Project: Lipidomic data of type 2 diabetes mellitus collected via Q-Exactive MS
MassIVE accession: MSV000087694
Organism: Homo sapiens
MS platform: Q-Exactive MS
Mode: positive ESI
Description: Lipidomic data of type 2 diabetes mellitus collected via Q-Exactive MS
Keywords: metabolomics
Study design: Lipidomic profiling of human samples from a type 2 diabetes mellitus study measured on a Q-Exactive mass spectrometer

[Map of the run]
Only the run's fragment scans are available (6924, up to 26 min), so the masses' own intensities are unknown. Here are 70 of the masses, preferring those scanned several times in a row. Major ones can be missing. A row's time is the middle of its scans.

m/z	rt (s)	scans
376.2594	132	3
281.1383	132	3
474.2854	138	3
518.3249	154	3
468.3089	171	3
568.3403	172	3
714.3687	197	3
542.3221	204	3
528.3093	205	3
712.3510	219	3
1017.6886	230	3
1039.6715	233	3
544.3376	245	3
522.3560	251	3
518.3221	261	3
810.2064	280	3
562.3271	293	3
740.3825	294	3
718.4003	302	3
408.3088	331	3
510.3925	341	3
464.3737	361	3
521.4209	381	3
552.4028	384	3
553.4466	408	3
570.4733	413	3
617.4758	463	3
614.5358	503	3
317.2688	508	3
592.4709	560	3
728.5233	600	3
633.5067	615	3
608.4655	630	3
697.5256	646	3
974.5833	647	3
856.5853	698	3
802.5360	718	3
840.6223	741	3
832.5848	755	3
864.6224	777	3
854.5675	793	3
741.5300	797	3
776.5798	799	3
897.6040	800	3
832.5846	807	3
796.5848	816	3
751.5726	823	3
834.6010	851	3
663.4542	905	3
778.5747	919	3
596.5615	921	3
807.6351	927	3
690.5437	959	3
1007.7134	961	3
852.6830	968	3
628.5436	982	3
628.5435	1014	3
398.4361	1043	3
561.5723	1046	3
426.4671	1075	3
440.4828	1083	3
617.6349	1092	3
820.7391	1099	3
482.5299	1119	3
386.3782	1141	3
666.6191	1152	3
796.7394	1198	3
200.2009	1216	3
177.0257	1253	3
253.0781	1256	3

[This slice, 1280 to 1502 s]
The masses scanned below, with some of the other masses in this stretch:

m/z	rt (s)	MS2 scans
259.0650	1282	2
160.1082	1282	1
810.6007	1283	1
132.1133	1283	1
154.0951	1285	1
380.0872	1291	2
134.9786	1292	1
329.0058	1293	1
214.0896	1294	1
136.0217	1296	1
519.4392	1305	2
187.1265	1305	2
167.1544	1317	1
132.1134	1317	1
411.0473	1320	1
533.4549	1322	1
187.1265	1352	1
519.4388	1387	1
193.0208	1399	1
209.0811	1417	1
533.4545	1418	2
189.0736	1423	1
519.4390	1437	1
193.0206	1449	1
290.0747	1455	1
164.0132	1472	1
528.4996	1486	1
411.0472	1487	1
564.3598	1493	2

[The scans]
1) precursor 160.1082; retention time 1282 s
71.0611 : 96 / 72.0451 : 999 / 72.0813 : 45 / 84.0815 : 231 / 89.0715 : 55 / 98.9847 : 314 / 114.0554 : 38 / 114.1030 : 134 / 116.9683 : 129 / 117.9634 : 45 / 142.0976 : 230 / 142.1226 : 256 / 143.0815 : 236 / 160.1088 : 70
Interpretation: Ion formula C6H14N3O2+; adduct and structure open. (p = 0.99).
Assigned peaks:
  71.0611 C3H7N2+ (C3H7NO2 lost)
  72.0451 C3H6NO+ (C3H8N2O lost)
  72.0813 C4H10N+ (C2H4N2O2 lost)
  84.0815 C5H10N+ (CH4N2O2 lost)
  89.0715 C3H9N2O+ (C3H5NO lost)
  114.1030 C5H12N3+ (CH2O2 lost)
  142.0976 C6H12N3O+ (H2O lost)
  143.0815 C6H11N2O2+ (NH3 lost)
  160.1088 precursor

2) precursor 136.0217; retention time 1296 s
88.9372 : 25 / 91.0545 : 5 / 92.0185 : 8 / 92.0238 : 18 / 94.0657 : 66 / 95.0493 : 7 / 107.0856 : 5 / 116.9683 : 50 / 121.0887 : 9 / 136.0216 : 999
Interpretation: Best ion formula, uncertain: C7H6NS+. The call may need more than this one scan.

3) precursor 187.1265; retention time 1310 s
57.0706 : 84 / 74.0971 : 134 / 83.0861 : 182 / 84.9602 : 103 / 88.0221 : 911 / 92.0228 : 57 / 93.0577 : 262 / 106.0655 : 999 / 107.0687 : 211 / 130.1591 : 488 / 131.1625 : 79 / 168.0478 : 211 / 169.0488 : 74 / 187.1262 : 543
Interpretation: Best ion formula, uncertain: C9H19N2S+.

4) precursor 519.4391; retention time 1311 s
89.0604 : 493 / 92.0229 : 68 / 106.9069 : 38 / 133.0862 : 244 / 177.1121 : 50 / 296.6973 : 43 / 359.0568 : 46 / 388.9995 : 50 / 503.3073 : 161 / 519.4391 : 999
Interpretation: C31H60NaO4+; most likely C31H60O4 as [M+Na]+. No structure assigned. Another ion of the same compound would help confirm this. (p = 0.74)

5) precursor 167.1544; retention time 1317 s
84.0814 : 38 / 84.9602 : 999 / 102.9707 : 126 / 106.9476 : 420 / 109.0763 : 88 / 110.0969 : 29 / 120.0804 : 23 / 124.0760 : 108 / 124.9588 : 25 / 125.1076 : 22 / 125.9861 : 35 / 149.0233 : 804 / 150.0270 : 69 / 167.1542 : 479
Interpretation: Best ion formula, uncertain: C10H19N2+. The call may need more than this one scan. Some main peaks are unassigned, so the spectrum may be mixed.

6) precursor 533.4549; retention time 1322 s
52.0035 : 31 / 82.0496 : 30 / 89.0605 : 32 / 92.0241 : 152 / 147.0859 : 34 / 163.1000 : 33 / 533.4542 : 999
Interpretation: C32H62NaO4+; most likely C32H62O4 as [M+Na]+. No structure assigned. (p = 0.92) Likely class: Fatty Acyls. Another ion of the same compound would help confirm this.

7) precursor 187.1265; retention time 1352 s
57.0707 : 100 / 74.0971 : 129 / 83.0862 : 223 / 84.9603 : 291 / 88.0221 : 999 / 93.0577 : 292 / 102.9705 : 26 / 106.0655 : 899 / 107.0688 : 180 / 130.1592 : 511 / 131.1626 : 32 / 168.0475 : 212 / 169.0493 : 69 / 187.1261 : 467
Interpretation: Tentatively 3-cyclohexyl-1,1-dimethylthiourea, CN(C)C(=S)NC1CCCCC1 or a related isomer (C9H18N2S, [M+H]+).

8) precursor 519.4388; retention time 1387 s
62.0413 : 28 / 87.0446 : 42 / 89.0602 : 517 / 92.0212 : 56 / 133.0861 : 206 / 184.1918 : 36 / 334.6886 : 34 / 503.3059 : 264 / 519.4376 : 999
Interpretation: C31H60NaO4+; most likely C31H60O4 as [M+Na]+. No structure assigned. (p = 0.91). Likely class: Fatty Acyls. Another ion of the same compound would help confirm this.
Assigned peaks:
  87.0446 C4H7O2+
  519.4376 precursor

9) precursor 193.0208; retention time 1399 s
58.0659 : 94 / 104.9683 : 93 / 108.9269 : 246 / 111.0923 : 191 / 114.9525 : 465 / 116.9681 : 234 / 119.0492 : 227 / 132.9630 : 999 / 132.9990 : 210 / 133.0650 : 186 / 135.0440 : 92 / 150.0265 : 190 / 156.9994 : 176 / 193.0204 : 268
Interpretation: Neutral losses: 2 H2O to 156.9994, C2H4O2 to 132.9990. Small ions: 119.0492 C8H7O+. Formula: undetermined. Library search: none.

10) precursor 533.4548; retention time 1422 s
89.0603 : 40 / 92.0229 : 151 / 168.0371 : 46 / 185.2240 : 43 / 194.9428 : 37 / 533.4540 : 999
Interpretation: C32H62NaO4+; most likely C32H62O4 as [M+Na]+. No structure assigned. (p = 0.92) Likely class: Fatty Acyls. Another ion of the same compound would help confirm this.

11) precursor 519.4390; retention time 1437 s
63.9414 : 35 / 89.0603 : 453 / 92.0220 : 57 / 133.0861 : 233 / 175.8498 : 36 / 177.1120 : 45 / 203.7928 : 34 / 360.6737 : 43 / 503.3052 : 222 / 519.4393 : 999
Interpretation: C31H60NaO4+; most likely C31H60O4 as [M+Na]+. No structure assigned. (p = 0.91) Likely class: Fatty Acyls. Another ion of the same compound would help confirm this.

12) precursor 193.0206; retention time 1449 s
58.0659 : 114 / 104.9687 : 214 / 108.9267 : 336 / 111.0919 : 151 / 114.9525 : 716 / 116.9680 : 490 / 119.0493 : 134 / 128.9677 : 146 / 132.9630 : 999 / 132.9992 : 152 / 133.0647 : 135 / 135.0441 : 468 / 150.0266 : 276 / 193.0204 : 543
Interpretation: Neutral losses: C2H4O2 to 132.9992. Small ions: 119.0493 C8H7O+. Formula: undetermined. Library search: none.

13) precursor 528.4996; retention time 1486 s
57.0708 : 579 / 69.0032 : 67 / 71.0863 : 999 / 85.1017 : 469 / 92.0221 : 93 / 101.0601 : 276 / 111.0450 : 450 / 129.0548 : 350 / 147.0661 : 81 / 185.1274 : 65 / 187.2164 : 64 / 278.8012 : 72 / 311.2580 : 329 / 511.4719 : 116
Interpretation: C32H66NO4+; most likely C32H62O4 as [M+NH4]+. No structure assigned. (p = 0.87). Likely class: Fatty Acyls.
Possible structures for C32H62O4 [M+NH4]+ (probability):
  16% bis(11-methyldodecyl) hexanedioate, CC(C)CCCCCCCCCCOC(=O)CCCCC(=O)OCCCCCCCCCCC(C)C
  12% ditridecyl hexanedioate, CCCCCCCCCCCCCOC(=O)CCCCC(=O)OCCCCCCCCCCCCC
  72% not listed
Assigned peaks:
  57.0708 C4H9+
  71.0863 C5H11+
  85.1017 C6H13+
  101.0601 C5H9O2+
  111.0450 C6H7O2+
  129.0548 C6H9O3+
  147.0661 C6H11O4+

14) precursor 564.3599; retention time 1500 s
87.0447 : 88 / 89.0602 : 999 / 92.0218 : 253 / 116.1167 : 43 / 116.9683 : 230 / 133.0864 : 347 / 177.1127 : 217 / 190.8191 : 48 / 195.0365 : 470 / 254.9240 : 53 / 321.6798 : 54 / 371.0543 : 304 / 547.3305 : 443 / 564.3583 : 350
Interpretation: [M+NH4]+ of C24H50O13; best candidate, uncertain: dodecaethylene glycol, OCCOCCOCCOCCOCCOCCOCCOCCOCCOCCOCCOCCO.

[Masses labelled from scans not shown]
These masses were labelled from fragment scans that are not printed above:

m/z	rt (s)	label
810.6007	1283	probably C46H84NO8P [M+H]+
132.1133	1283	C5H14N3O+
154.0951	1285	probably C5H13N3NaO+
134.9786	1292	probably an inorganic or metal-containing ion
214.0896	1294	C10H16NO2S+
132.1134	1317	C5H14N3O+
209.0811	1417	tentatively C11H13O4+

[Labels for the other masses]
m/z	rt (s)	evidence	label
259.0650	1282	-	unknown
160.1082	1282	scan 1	C6H14N3O2+
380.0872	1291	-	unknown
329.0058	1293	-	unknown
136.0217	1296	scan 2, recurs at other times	tentatively C7H6NS+ (perhaps background, or a peak's tail)
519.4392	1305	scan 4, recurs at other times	probably C31H60O4 [M+Na]+ (perhaps background, or a peak's tail)
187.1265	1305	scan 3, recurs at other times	tentatively C9H19N2S+ (perhaps background, or a peak's tail)
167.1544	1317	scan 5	tentatively C10H19N2+ (the spectrum may be mixed)
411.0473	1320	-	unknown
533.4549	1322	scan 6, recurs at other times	probably C32H62O4 [M+Na]+ (perhaps background, or a peak's tail)
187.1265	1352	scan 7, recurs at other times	tentatively 3-cyclohexyl-1,1-dimethylthiourea or an isomer, C9H18N2S [M+H]+ (perhaps background, or a peak's tail)
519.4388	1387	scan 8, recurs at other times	probably C31H60O4 [M+Na]+ (perhaps background, or a peak's tail)
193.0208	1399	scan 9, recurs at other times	unknown (perhaps background, or a peak's tail)
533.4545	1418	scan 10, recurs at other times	probably C32H62O4 [M+Na]+ (perhaps background, or a peak's tail)
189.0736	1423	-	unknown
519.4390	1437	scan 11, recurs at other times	probably C31H60O4 [M+Na]+ (perhaps background, or a peak's tail)
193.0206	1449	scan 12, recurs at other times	unknown (perhaps background, or a peak's tail)
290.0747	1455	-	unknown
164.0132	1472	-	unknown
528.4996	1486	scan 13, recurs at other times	probably C32H62O4 [M+NH4]+ (perhaps background, or a peak's tail)
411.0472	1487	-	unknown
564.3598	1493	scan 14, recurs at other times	tentatively dodecaethylene glycol, C24H50O13 [M+NH4]+, usually a lab contaminant (perhaps background, or a peak's tail)